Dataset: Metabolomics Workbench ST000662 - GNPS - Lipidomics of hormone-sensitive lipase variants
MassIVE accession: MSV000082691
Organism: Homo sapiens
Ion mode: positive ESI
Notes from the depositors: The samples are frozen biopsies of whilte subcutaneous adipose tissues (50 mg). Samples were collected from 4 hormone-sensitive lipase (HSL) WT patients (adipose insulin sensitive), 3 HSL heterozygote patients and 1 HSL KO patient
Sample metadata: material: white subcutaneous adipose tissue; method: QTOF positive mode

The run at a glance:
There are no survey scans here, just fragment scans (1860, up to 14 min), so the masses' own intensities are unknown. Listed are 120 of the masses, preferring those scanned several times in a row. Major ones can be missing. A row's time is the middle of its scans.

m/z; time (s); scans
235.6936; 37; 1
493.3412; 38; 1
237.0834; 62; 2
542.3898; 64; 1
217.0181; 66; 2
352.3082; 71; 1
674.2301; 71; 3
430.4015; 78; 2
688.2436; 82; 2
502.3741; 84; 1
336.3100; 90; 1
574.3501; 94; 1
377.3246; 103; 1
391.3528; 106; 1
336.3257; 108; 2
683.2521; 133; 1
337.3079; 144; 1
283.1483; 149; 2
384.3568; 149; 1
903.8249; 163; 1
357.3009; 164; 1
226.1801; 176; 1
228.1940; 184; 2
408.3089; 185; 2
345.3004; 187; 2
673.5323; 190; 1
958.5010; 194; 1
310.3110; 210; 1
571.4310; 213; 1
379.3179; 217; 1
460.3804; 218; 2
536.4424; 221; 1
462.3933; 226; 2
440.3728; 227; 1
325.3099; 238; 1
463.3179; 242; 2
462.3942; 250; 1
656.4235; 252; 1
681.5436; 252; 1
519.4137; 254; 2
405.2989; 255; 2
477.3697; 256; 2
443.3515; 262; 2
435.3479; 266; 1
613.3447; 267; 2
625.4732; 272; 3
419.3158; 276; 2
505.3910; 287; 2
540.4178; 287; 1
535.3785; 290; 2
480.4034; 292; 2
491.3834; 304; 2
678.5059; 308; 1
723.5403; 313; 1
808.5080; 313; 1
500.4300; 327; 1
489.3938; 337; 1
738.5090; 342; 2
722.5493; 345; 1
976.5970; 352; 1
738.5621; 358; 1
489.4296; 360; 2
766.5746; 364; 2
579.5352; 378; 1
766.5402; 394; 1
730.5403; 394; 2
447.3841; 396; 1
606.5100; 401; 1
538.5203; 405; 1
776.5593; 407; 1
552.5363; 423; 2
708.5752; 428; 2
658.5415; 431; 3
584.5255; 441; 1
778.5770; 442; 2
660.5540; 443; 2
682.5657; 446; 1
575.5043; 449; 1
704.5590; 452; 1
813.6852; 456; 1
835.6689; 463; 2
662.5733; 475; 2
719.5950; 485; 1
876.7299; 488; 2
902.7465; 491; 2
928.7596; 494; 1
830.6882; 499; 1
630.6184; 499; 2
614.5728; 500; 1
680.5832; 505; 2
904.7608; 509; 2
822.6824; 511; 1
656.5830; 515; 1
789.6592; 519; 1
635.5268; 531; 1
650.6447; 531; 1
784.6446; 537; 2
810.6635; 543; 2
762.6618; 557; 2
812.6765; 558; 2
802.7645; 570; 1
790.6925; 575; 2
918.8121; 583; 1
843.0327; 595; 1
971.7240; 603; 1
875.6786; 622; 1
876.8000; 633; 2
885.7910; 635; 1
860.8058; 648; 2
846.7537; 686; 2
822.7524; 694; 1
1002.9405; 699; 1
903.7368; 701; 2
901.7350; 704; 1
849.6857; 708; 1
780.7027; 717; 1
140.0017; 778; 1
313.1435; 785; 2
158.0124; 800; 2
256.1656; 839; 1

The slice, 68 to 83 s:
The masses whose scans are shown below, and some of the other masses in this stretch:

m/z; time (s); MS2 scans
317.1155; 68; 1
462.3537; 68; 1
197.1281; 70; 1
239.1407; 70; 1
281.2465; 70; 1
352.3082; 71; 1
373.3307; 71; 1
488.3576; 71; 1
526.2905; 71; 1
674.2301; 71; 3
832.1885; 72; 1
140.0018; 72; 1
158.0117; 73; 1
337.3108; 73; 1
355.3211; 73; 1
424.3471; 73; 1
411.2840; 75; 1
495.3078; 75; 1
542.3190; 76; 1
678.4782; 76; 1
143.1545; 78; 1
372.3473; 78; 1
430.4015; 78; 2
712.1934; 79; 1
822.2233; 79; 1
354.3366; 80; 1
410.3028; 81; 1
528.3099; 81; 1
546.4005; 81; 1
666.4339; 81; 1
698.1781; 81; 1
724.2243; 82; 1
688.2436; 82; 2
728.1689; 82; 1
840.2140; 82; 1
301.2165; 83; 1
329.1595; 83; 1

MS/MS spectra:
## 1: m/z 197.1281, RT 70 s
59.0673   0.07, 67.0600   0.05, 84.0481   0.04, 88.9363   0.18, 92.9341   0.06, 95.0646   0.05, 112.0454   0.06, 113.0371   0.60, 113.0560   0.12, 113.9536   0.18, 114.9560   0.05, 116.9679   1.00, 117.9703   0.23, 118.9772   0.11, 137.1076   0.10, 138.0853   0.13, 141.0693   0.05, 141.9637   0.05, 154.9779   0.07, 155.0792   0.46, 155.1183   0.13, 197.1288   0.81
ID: Tentative composition C10H17N2O2+. This spectrum alone may not be enough to confirm it. Some main peaks are unassigned, so the spectrum may be mixed.

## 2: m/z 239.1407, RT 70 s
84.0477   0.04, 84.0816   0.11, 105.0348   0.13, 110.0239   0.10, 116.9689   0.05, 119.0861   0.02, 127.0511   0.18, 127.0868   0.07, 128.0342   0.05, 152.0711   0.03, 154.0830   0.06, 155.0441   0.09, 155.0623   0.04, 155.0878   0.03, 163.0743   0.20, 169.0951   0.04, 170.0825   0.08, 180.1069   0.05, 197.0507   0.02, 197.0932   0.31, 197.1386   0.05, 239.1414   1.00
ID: Precursor loses C3H6 to 197.0932. Fragments with one fitting formula: 170.0825 C8H12NO3+, 128.0342 C5H6NO3+, 119.0861 C9H11+, 110.0239 C5H4NO2+, 84.0816 C5H10N+.

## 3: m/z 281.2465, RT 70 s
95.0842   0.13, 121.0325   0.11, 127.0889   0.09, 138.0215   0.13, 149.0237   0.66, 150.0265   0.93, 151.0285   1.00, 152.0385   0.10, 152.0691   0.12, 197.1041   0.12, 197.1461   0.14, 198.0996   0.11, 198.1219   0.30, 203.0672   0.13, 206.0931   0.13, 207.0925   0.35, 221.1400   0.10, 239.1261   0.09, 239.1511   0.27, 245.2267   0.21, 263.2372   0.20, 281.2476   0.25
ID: Precursor loses H2O to 263.2372, 2 H2O to 245.2267.

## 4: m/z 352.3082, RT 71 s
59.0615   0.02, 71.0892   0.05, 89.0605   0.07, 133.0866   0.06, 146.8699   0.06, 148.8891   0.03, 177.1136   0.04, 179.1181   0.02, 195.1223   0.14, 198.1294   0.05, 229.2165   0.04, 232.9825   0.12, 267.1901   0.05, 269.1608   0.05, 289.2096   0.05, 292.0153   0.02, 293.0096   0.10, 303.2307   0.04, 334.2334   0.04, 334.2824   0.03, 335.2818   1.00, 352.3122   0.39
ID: Precursor loses NH3 to 335.2818. Fragments with one fitting formula: 133.0866 C6H13O3+, 89.0605 C4H9O2+.

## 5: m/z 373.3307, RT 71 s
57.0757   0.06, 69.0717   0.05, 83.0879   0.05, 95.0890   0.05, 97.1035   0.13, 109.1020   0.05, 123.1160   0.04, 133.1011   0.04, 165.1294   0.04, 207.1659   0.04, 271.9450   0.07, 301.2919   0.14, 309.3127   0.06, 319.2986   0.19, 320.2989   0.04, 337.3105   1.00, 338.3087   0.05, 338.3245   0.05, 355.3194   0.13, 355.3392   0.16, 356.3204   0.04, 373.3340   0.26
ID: Ion C22H45O4+, likely [M+H]+ of C22H44O4; structure open. Estimated probability 0.96.
Candidates for C22H44O4 [M+H]+, with the chance of each:
  11,14-dihydroxydocosanoic acid, CCCCCCCCC(O)CCC(O)CCCCCCCCCC(=O)O: 27%
  10,13-dihydroxydocosanoic acid, CCCCCCCCCC(O)CCC(O)CCCCCCCCC(=O)O: 15%
  12,15-dihydroxydocosanoic acid, CCCCCCCC(O)CCC(O)CCCCCCCCCCC(=O)O: 9%
  13,14-dihydroxy-docosanoic acid, CCCCCCCCC(O)C(O)CCCCCCCCCCCC(=O)O: 5%
  none of these: 44%
Peaks:
  m/z 373.3340 precursor
  m/z 337.3105 C22H41O2+ loss of 2 H2O
  m/z 319.2986 C22H39O+ loss of 3 H2O
  m/z 133.1011 C10H13+
  m/z 109.1020 C8H13+

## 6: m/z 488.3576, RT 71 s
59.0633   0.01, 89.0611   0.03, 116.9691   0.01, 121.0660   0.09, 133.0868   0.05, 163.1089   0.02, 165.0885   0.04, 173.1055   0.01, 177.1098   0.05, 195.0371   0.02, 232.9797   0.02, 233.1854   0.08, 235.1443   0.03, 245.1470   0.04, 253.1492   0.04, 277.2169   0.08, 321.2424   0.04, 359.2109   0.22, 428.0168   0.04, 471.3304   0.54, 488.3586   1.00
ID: Fragments with one fitting formula: 133.0868 C6H13O3+, 121.0660 C8H9O+.

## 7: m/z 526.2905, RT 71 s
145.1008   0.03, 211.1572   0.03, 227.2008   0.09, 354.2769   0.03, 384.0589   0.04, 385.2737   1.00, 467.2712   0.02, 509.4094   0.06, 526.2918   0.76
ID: Fragments are those of a lysophosphatidylethanolamine. Mass fits LPE 22:6, C27H44NO7P, as [M+H]+. Double-bond position and branching are not determined.
Peaks:
  m/z 526.2918 precursor
  m/z 385.2737 C25H37O3+
  m/z 227.2008 C14H27O2+

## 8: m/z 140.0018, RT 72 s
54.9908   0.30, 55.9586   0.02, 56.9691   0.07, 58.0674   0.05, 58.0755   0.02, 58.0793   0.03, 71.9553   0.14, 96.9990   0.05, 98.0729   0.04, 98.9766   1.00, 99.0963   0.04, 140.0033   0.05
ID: Reads as inorganic or metal-containing ion. Estimated probability 0.80.

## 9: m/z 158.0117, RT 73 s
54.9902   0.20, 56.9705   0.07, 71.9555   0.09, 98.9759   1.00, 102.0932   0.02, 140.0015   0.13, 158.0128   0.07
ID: Reads as inorganic or metal-containing ion. Estimated probability 0.80.

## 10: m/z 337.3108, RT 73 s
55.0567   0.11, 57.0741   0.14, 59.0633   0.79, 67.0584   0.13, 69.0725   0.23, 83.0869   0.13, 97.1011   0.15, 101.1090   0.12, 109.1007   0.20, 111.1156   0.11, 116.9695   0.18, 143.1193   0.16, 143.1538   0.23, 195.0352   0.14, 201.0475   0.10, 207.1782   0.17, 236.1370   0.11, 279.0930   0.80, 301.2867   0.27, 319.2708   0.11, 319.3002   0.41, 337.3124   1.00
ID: Elutes with scan 5, and the two masses fit one molecule, C22H44O4, as [M+H]+ there and [M+H-2H2O]+ here. So this ion is probably C22H41O2+.

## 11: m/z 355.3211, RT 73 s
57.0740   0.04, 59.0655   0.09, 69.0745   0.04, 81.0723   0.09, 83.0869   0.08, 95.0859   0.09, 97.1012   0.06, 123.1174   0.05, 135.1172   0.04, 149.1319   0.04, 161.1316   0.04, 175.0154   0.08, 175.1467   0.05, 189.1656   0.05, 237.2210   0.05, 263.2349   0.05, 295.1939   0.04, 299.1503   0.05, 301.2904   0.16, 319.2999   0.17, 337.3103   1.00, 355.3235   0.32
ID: Elutes with scan 5, and together they fit one molecule, C22H44O4, as [M+H]+ there and [M+H-H2O]+ here. So this ion is probably C22H43O3+.
Peaks:
  m/z 355.3235 precursor
  m/z 337.3103 C22H41O2+ loss of H2O
  m/z 319.2999 C22H39O+ loss of 2 H2O
  m/z 301.2904 C22H37+ loss of 3 H2O
  m/z 237.2210 C16H29O+
  m/z 135.1172 C10H15+
  m/z 123.1174 C9H15+
  m/z 97.1012 C7H13+
  m/z 95.0859 C7H11+

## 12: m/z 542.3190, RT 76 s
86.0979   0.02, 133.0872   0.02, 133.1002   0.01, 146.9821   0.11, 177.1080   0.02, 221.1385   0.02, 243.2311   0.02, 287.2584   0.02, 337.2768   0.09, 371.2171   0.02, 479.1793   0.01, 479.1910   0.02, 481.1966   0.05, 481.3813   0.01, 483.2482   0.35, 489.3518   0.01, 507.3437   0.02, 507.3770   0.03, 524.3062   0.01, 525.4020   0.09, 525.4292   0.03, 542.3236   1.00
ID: Precursor loses C3H9N to 483.2482. Fragments with one fitting formula: 133.0872 C6H13O3+.

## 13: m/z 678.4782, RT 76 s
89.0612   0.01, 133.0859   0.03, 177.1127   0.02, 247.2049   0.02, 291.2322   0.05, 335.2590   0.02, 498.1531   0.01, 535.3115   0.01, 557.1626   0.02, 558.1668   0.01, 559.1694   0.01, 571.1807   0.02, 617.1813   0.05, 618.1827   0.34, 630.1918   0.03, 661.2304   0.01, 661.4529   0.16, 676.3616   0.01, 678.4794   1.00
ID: Tentative composition C35H68NO11+.

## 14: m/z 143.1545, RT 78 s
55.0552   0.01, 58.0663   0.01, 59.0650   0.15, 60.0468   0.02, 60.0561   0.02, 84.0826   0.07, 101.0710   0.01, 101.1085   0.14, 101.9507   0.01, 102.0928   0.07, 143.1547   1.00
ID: Tentative composition C8H19N2+. This spectrum alone may not be enough to confirm it.

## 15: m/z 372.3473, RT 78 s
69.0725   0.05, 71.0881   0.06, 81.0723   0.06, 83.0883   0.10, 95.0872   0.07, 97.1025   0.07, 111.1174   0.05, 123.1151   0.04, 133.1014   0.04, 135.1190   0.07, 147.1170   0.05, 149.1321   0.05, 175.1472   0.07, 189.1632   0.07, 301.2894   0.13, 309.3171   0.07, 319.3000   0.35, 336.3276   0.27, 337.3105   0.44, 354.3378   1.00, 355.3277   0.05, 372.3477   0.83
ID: Ion C22H46NO3+, likely [M+H]+ of C22H45NO3; structure open. Estimated probability 0.89.
Peaks:
  m/z 372.3477 precursor
  m/z 354.3378 C22H44NO2+ loss of H2O
  m/z 337.3105 C22H41O2+ loss of H2O + NH3
  m/z 336.3276 C22H42NO+ loss of 2 H2O
  m/z 319.3000 C22H39O+ loss of 2 H2O + NH3
  m/z 309.3171 C21H41O+ loss of CH5NO2
  m/z 301.2894 C22H37+
  m/z 189.1632 C14H21+
  m/z 149.1321 C11H17+
  m/z 147.1170 C11H15+
  m/z 133.1014 C10H13+
  m/z 111.1174 C8H15+

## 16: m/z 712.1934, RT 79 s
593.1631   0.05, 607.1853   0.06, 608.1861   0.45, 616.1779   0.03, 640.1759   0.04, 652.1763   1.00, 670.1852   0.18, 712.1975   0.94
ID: Precursor loses C2H2O to 670.1852, C2H4O2 to 652.1763.

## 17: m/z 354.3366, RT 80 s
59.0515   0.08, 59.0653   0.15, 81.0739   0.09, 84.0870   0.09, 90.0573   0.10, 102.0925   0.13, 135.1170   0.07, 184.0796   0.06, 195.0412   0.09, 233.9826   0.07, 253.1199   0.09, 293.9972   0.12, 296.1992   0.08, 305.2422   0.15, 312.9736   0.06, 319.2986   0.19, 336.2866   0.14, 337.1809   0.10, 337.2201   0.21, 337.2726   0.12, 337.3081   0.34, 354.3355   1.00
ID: Tentative composition C22H44NO2+.

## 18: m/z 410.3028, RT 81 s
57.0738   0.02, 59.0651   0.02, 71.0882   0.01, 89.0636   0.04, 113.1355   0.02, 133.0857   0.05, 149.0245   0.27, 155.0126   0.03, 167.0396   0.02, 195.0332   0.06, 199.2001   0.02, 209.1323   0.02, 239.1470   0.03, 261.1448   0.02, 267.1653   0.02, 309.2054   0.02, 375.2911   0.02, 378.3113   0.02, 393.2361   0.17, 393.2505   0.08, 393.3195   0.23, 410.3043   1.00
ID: Elutes with scan 15, and together they fit one molecule, C22H45NO3, as [M+H]+ there and [M+K]+ here. That would make the ion C22H45KNO3+.

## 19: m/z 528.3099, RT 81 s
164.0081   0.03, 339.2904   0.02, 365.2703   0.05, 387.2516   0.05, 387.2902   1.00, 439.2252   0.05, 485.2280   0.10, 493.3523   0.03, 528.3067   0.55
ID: [M+H]+ of LPE 22:5, C27H46NO7P (rule-based lipid annotation).
Peaks:
  m/z 528.3067 precursor
  m/z 439.2252 C23H36O6P+ loss of C4H11NO
  m/z 387.2902 C25H39O3+
  m/z 387.2516 C17H40O7P+
  m/z 365.2703 C22H37O4+

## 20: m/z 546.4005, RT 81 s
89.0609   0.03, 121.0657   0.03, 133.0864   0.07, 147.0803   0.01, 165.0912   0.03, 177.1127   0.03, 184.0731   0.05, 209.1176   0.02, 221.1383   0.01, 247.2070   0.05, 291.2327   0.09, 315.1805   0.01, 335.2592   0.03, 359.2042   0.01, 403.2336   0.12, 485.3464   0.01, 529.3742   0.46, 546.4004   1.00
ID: Ion C29H56NO8+, likely [M+NH4]+ of C29H52O8; structure open. Estimated probability 0.99.
Candidates for C29H52O8 [M+NH4]+, with the chance of each:
  CCCCCCC(C)(C)c1ccc(OCCOCCOCCOCCOCCOCCOCCO)cc1: 31%
  CCCCCCCCCc1ccc(OCCOCCOCCOCCOCCOCCOCCO)cc1: 15%
  CCC(C)CCC(CC)c1ccc(OCCOCCOCCOCCOCCOCCOCCO)cc1: 5%
  CC(C)CCCCCCc1ccc(OCCOCCOCCOCCOCCOCCOCCO)cc1: 4%
  none of these: 45%
Peaks:
  m/z 546.4004 precursor
  m/z 529.3742 C29H53O8+ loss of NH3
  m/z 403.2336 C20H35O8+
  m/z 291.2327 C19H31O2+
  m/z 247.2070 C17H27O+
  m/z 209.1176 C12H17O3+
  m/z 165.0912 C10H13O2+
  m/z 121.0657 C8H9O+

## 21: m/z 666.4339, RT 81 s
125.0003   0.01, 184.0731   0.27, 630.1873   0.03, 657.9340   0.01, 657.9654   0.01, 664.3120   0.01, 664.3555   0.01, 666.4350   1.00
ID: Ion C33H65NO10P+, likely [M+H]+ of C33H64NO10P; structure open. Estimated probability 0.81. Likely class: Glycerophospholipids.
Peaks:
  m/z 666.4350 precursor
  m/z 184.0731 C5H15NO4P+

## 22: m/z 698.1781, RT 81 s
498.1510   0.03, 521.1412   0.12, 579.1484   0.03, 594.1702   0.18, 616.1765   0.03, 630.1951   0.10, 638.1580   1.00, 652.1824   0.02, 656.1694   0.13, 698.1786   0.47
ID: Precursor loses C2H2O to 656.1694, C2H4O2 to 638.1580.

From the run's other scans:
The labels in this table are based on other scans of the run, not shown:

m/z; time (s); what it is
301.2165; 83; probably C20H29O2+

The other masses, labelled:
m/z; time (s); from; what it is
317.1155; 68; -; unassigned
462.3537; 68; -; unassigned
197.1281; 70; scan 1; tentatively C10H17N2O2+ (the spectrum may be mixed)
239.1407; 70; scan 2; unassigned
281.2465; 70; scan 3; unassigned
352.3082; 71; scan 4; unassigned
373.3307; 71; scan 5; probably C22H44O4 [M+H]+
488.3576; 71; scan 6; unassigned
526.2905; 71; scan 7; LPE 22:6, C27H44NO7P [M+H]+
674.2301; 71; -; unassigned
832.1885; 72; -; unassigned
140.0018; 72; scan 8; probably an inorganic or metal-containing ion
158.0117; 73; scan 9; probably an inorganic or metal-containing ion
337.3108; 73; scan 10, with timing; probably [M+H-2H2O]+ of the molecule that gives 373.3307 (C22H44O4)
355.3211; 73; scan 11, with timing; probably [M+H-NH3]+ of the molecule that gives 372.3473 (C22H45NO3)
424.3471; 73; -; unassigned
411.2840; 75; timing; probably [M+K]+ of the molecule that gives 373.3307 (C22H44O4)
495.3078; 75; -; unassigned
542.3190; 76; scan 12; unassigned
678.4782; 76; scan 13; tentatively C35H68NO11+
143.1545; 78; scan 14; tentatively C8H19N2+
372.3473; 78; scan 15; probably C22H45NO3 [M+H]+
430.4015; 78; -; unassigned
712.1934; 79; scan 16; unassigned
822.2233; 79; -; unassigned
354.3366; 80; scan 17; tentatively C22H44NO2+
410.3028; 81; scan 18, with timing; probably [M+K]+ of the molecule that gives 372.3473 (C22H45NO3)
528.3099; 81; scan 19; LPE 22:5, C27H46NO7P [M+H]+
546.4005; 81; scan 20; probably C29H52O8 [M+NH4]+, in a PEG-type series, so probably a contaminant
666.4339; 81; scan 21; probably C33H64NO10P [M+H]+
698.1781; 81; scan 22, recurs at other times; unassigned (perhaps background, or a peak's tail)
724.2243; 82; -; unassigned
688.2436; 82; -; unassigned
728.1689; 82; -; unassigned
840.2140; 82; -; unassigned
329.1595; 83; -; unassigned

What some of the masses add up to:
- At 71 s, 3 masses probably come from one molecule, C22H44O4: 373.3307 [M+H]+, 411.2840 [M+K]+ and 337.3108 [M+H-2H2O]+.
- At 78 s, 3 masses probably come from one molecule, C22H45NO3: 372.3473 [M+H]+, 410.3028 [M+K]+ and 355.3211 [M+H-NH3]+.